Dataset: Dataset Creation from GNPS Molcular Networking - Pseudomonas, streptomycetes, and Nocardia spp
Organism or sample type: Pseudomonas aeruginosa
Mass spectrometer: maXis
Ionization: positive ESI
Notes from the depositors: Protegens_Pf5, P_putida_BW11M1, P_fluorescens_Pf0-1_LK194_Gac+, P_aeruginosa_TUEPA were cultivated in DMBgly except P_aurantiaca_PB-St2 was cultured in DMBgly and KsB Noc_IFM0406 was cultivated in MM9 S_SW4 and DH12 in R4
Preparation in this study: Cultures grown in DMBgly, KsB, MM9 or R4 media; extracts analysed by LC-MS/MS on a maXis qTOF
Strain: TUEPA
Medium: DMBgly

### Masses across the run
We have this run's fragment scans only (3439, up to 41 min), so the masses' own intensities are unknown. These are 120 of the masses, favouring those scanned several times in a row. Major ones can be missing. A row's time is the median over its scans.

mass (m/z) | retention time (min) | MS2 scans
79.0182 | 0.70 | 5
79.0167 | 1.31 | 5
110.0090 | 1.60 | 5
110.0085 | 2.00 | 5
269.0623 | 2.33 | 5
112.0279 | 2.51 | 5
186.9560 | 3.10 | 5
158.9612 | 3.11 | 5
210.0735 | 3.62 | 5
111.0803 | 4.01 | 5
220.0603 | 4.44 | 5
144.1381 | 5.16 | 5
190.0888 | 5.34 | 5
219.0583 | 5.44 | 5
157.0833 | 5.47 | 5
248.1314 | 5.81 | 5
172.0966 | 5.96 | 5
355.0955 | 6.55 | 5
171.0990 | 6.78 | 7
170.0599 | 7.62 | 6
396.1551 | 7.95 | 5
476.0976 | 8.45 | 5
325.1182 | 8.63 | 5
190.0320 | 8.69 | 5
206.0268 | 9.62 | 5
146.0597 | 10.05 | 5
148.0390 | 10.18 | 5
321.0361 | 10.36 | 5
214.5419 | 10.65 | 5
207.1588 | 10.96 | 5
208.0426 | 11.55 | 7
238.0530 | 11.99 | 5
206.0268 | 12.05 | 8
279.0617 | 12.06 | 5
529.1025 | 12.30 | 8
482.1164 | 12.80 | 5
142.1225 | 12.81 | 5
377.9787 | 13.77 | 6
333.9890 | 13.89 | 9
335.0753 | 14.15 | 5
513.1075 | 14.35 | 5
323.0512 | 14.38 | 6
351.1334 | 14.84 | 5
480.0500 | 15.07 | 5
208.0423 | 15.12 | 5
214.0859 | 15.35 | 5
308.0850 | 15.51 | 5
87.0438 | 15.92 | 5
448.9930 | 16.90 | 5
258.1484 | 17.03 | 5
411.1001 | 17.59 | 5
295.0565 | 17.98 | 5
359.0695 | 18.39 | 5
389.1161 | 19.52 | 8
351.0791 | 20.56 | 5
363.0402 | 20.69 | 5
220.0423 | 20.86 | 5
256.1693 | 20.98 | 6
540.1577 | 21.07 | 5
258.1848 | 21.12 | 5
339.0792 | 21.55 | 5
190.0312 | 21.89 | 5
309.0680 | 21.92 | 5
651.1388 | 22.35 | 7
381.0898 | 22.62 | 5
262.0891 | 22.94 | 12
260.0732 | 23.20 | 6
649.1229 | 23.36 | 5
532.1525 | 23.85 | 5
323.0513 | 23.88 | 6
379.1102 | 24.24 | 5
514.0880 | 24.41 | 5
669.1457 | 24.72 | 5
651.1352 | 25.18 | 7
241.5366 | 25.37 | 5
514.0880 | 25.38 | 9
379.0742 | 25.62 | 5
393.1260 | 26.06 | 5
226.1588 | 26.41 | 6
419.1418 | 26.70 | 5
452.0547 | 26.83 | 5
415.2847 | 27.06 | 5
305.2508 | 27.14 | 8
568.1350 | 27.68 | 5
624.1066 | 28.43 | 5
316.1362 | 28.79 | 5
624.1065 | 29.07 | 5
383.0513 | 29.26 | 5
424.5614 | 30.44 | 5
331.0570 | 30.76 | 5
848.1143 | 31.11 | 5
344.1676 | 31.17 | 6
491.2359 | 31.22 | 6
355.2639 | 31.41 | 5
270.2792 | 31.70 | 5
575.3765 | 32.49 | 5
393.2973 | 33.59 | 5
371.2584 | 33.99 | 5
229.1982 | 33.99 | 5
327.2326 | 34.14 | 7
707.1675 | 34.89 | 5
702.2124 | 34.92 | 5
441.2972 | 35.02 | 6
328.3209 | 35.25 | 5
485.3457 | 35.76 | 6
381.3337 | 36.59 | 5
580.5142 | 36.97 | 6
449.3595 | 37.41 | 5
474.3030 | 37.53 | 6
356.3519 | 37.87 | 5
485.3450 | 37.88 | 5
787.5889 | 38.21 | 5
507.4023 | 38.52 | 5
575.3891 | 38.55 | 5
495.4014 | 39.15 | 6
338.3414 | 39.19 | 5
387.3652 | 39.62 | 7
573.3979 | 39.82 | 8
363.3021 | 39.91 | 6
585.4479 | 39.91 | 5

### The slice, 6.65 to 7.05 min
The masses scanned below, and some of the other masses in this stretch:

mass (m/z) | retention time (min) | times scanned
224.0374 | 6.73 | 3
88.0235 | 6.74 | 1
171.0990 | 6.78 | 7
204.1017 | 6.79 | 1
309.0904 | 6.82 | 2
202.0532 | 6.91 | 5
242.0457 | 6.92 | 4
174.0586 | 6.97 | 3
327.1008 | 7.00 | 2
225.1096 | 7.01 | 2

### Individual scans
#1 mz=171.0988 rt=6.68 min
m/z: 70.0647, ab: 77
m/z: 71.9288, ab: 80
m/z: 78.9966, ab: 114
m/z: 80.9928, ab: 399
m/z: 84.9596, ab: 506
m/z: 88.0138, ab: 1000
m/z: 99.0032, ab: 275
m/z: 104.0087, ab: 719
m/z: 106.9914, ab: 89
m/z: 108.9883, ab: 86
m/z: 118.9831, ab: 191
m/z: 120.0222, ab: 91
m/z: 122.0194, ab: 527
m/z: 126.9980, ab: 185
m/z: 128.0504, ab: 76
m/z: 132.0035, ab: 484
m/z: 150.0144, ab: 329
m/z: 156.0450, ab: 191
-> No confident formula. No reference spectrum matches.

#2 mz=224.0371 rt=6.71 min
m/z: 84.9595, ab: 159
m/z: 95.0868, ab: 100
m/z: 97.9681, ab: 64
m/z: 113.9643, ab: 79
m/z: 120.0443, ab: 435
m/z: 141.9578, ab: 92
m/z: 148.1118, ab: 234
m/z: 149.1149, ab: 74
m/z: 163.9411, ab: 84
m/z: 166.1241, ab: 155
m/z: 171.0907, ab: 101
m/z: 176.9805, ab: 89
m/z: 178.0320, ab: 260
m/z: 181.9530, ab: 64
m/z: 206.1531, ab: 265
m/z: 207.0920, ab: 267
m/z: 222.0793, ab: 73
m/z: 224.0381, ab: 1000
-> Tentatively Dihydroaeruginoic acid, O=C(O)C1CSC(c2ccccc2O)=N1 or a related isomer (C10H9NO3S, [M+H]+).

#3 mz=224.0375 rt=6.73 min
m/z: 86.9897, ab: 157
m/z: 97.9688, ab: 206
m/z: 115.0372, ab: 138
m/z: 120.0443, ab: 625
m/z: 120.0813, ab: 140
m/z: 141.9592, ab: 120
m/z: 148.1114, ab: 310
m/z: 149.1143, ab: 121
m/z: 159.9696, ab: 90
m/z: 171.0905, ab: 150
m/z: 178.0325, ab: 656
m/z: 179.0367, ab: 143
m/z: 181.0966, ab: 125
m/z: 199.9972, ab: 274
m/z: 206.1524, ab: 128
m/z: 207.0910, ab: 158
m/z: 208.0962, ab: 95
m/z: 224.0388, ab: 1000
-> Likely Dihydroaeruginoic acid, O=C(O)C1CSC(c2ccccc2O)=N1 (C10H9NO3S, [M+H]+).

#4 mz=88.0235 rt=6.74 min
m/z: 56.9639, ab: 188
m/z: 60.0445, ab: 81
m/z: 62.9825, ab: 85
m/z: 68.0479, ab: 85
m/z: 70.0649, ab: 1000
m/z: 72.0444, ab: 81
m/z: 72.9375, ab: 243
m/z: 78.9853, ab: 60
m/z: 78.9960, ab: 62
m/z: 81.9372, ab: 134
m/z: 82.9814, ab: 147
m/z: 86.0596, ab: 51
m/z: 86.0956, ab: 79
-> No confident formula. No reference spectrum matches.

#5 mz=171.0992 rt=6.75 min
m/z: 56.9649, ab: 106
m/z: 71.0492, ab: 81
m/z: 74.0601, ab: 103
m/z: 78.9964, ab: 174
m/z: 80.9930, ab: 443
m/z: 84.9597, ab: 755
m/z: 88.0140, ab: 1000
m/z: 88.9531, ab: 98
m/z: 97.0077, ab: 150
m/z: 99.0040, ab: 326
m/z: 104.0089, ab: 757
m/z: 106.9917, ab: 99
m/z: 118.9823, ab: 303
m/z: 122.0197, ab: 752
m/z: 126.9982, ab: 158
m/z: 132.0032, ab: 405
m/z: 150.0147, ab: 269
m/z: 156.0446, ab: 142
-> No confident formula. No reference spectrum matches.

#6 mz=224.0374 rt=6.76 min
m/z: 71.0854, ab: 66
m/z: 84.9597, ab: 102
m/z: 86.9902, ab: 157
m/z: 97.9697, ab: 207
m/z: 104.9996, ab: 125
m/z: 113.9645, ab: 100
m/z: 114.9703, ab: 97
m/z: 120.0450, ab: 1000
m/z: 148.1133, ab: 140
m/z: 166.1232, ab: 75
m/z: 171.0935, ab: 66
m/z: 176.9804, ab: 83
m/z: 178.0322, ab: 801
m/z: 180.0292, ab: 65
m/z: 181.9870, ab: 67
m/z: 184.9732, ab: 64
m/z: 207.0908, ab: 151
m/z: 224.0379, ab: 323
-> Tentatively Dihydroaeruginoic acid, O=C(O)C1CSC(c2ccccc2O)=N1 (C10H9NO3S, [M+H]+). Confidence 0.69. Likely class: Carboxylic acids and derivatives.
Peak formulas, by exact mass:
  86.9902 C3H3OS+
  97.9697 C3NOS+
  104.9996 C3H5O2S+
  113.9645 C3NO2S+
  120.0450 C7H6NO+
  178.0322 C9H8NOS+ loss of CH2O2
  224.0379 precursor
Candidates for C10H9NO3S [M+H]+, with the chance of each:
  Dihydroaeruginoic acid, O=C(O)C1CSC(c2ccccc2O)=N1: 0.69
  O=C(O)C1CSC(c2ccc(O)cc2)=N1: 0.03
  something else: 0.28

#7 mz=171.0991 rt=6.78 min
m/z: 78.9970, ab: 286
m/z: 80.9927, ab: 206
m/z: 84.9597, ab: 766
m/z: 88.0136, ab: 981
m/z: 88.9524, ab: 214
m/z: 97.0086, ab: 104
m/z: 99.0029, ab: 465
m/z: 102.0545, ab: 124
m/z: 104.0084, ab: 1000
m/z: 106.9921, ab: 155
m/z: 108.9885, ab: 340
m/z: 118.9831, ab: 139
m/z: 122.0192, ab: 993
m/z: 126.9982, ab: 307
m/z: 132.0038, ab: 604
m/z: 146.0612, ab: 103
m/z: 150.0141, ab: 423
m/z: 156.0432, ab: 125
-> By mass alone: 102.0545 C4H8NO2+. No confident formula. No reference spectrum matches.

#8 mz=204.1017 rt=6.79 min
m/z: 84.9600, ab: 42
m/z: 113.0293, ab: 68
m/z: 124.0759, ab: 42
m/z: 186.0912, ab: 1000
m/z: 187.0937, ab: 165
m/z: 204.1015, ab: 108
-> Mass differences fit H2O to 186.0912. Ranked ion formulas (unconfirmed): C12H14NO2+, score 0.92. Top candidate: [M+H]+ of C12H13NO2. Under C12H14NO2+: fragment formulas: 186.0912 C12H12NO+, 124.0759 C7H10NO+. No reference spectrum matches.

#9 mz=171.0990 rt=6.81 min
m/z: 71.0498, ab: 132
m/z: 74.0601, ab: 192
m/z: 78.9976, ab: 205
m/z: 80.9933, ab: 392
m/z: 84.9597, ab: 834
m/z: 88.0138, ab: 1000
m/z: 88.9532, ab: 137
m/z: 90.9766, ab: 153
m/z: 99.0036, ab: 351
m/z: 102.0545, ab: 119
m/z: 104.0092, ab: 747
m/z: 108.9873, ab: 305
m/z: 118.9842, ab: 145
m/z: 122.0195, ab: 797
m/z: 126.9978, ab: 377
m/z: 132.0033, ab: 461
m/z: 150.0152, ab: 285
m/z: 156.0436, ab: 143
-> By mass alone: 102.0545 C4H8NO2+. No confident formula. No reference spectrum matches.

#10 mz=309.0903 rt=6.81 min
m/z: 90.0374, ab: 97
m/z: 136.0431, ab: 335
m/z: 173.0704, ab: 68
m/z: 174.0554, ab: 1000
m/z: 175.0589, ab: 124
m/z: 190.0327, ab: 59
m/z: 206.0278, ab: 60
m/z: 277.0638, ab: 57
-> Ion C14H17N2O4S+, likely [M+H]+ of C14H16N2O4S; structure open. Confidence 0.86. Likely class: Carboxylic acids and derivatives.
Peak formulas, by exact mass:
  90.0374 C3H8NS+
  136.0431 C4H10NO2S+
  173.0704 C10H9N2O+
  174.0554 C10H8NO2+
  206.0278 C10H8NO2S+
  277.0638 C13H13N2O3S+ loss of CH4O

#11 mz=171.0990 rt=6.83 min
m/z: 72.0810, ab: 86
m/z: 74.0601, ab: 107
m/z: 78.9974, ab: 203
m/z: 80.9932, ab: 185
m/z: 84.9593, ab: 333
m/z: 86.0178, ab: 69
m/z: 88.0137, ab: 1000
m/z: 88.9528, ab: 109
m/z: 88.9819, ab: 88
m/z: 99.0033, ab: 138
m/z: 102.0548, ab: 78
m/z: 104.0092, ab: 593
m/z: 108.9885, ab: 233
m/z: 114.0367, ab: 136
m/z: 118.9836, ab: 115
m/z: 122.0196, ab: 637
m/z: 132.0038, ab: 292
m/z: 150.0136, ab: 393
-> By mass alone: 102.0548 C4H8NO2+. No confident formula. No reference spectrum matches.

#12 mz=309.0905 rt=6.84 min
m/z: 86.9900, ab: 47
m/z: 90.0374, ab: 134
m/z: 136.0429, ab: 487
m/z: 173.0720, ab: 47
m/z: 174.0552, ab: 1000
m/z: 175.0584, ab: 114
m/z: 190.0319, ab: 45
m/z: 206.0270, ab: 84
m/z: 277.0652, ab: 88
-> Ion C14H17N2O4S+, likely [M+H]+ of C14H16N2O4S; structure open. Confidence 0.86. Likely class: Carboxylic acids and derivatives.
Peak formulas, by exact mass:
  86.9900 C3H3OS+
  90.0374 C3H8NS+
  136.0429 C4H10NO2S+
  173.0720 C10H9N2O+
  174.0552 C10H8NO2+
  206.0270 C10H8NO2S+
  277.0652 C13H13N2O3S+ loss of CH4O

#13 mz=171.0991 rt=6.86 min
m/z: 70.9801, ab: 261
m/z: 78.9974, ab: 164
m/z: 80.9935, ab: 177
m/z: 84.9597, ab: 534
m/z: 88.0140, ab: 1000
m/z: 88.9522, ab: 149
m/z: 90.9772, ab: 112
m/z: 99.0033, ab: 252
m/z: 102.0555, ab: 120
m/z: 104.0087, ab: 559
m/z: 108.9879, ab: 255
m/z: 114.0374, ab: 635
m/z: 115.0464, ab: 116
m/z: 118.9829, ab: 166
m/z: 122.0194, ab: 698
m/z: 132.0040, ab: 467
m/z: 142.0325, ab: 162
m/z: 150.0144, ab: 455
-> By mass alone: 102.0555 C4H8NO2+. No confident formula. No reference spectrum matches.

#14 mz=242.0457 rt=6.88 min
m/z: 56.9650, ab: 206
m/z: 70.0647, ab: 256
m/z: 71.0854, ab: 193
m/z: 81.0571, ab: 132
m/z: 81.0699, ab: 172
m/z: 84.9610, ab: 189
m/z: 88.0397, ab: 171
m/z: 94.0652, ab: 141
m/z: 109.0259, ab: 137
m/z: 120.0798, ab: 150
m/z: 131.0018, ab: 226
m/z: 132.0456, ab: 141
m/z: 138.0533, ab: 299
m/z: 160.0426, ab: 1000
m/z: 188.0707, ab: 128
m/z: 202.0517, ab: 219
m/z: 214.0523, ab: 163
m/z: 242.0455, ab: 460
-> Mass differences fit CO to 214.0523. By mass alone: 88.0397 C3H6NO2+, 70.0647 C4H8N+. Possible markers: 70.0647 (proline immonium). No confident formula. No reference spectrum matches.

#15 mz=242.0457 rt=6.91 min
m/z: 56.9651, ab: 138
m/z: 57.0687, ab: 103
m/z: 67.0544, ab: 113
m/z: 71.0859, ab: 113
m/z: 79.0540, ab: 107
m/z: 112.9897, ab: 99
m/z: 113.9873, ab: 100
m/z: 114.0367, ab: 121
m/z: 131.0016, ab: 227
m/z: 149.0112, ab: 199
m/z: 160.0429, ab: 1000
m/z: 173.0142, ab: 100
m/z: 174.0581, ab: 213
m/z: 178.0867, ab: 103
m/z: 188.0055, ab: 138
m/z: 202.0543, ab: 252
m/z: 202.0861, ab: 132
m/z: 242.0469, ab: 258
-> No confident formula. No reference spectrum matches.

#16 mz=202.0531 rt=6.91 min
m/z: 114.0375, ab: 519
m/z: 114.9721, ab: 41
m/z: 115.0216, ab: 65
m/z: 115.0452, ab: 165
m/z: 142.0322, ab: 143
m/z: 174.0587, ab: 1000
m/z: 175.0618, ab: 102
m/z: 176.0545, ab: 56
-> Composition C8H12NO3S+; not identified further. Confidence 0.93.
Peak formulas, by exact mass:
  114.0375 C5H8NS+ loss of C3H4O3
  115.0216 C5H7OS+ loss of C3H5NO2
  142.0322 C6H8NOS+ loss of C2H4O2
  174.0587 C7H12NO2S+ loss of CO

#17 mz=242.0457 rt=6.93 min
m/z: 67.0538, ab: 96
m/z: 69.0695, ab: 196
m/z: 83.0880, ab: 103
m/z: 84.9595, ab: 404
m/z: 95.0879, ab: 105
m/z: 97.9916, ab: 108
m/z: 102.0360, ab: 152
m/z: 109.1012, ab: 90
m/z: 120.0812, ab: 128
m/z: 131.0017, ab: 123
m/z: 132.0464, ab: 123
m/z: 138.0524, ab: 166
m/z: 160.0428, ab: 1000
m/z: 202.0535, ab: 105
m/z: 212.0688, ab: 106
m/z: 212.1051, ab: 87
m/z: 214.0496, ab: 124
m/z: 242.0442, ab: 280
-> Ranked ion formulas (unconfirmed): C8H13NNaO4S+, score 0.09. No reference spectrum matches.

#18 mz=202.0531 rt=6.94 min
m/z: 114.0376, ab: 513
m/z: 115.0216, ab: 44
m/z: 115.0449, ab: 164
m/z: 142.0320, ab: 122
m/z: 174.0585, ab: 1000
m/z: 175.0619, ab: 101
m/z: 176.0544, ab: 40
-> Composition C8H12NO3S+; not identified further. Confidence 0.93.
Peak formulas, by exact mass:
  114.0376 C5H8NS+ loss of C3H4O3
  115.0216 C5H7OS+ loss of C3H5NO2
  142.0320 C6H8NOS+ loss of C2H4O2
  174.0585 C7H12NO2S+ loss of CO

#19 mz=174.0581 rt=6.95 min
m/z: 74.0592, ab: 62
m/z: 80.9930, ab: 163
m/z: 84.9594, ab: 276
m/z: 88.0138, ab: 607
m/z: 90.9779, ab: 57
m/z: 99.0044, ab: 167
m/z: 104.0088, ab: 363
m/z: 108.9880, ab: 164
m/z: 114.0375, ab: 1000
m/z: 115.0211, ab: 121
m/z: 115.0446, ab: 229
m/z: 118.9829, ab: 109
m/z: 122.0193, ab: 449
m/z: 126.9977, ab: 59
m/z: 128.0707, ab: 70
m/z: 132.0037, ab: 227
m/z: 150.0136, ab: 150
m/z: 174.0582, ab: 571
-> Composition C7H12NO2S+; not identified further. May be an in-source fragment.

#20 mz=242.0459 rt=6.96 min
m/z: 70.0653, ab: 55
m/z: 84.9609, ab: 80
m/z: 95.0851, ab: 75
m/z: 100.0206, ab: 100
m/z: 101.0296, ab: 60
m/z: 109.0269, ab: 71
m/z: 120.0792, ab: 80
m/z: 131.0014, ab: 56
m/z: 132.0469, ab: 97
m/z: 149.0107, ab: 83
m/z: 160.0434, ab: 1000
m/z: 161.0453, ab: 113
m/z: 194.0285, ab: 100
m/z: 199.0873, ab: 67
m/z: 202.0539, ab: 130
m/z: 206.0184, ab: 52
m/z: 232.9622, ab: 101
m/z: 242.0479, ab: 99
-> By mass alone: 95.0851 C7H11+. No confident formula. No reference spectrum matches.

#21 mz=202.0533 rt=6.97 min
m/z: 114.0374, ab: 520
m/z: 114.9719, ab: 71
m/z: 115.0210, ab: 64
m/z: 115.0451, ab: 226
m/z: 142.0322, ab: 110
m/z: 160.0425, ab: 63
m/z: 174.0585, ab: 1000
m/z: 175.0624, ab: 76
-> Composition C8H12NO3S+; not identified further. Confidence 0.93.
Peak formulas, by exact mass:
  114.0374 C5H8NS+ loss of C3H4O3
  115.0210 C5H7OS+ loss of C3H5NO2
  142.0322 C6H8NOS+ loss of C2H4O2
  160.0425 C6H10NO2S+ loss of C2H2O
  174.0585 C7H12NO2S+ loss of CO

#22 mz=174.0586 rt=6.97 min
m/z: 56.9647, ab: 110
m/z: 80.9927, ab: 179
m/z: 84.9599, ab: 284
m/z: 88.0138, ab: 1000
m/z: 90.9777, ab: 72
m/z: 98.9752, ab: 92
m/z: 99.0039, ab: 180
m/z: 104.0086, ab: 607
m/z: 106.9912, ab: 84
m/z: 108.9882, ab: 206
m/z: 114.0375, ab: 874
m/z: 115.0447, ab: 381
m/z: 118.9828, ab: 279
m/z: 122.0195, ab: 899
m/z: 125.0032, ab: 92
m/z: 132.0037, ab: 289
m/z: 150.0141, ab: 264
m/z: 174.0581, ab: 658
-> Composition C7H12NO2S+; not identified further. May be an in-source fragment. Some main peaks are unassigned, so the spectrum may be mixed.

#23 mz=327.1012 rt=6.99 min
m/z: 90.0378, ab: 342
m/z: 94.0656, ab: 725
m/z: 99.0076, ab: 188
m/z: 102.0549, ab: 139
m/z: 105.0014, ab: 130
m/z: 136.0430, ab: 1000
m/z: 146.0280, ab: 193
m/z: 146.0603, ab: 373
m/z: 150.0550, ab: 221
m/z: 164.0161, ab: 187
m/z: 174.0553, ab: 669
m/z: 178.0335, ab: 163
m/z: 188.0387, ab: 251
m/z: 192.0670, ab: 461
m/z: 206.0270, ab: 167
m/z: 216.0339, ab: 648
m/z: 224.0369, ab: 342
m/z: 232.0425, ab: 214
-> Ion C14H19N2O5S+, likely [M+H]+ of C14H18N2O5S; structure open. Confidence 0.78.
Peak formulas, by exact mass:
  90.0378 C3H8NS+
  94.0656 C6H8N+
  99.0076 C4H3O3+
  102.0549 C4H8NO2+
  105.0014 C3H5O2S+
  136.0430 C4H10NO2S+
  146.0280 C5H8NO2S+
  146.0603 C9H8NO+
  150.0550 C8H8NO2+
  164.0161 C8H6NOS+
  174.0553 C10H8NO2+
  188.0387 C7H10NO3S+
  206.0270 C10H8NO2S+
  224.0369 C10H10NO3S+
  232.0425 C12H10NO2S+

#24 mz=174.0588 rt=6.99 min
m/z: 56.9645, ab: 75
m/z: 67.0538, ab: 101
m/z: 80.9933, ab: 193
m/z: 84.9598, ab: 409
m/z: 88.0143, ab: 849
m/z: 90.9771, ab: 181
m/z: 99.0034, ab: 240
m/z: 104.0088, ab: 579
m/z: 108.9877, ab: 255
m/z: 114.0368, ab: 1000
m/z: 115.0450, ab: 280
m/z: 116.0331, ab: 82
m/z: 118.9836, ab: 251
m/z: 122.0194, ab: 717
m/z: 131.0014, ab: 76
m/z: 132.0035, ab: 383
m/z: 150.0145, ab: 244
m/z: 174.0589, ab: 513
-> Composition C7H12NO2S+; not identified further. May be an in-source fragment. Some main peaks are unassigned, so the spectrum may be mixed.

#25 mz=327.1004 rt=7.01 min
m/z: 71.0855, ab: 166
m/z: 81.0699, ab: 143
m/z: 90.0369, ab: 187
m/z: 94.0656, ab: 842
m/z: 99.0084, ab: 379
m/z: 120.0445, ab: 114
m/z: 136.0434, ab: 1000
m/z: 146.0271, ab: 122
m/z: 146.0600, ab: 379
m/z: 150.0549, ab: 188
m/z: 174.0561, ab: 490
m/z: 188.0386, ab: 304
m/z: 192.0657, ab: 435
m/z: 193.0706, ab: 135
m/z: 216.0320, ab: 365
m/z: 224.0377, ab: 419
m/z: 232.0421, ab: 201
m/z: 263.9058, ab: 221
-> Ion C14H19N2O5S+, likely [M+H]+ of C14H18N2O5S; structure open. Confidence 0.77.
Peak formulas, by exact mass:
  71.0855 C5H11+
  81.0699 C6H9+
  90.0369 C3H8NS+
  94.0656 C6H8N+
  99.0084 C4H3O3+
  120.0445 C7H6NO+
  136.0434 C4H10NO2S+
  146.0271 C5H8NO2S+
  146.0600 C9H8NO+
  150.0549 C8H8NO2+
  174.0561 C10H8NO2+
  188.0386 C7H10NO3S+
  192.0657 C10H10NO3+
  216.0320 C8H10NO4S+
  224.0377 C10H10NO3S+
  232.0421 C12H10NO2S+

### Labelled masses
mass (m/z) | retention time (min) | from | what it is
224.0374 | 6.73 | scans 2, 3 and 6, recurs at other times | likely Dihydroaeruginoic acid, C10H9NO3S [M+H]+ (perhaps background, or a peak's tail)
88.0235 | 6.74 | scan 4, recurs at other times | unknown (perhaps background, or a peak's tail)
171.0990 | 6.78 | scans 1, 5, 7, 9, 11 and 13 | unknown
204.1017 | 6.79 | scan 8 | unknown
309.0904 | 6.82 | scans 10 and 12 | probably C14H16N2O4S [M+H]+
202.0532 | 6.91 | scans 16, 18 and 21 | C8H12NO3S+
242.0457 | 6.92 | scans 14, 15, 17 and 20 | unknown
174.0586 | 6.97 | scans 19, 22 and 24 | probably C7H12NO2S+
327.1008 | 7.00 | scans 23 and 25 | probably C14H18N2O5S [M+H]+
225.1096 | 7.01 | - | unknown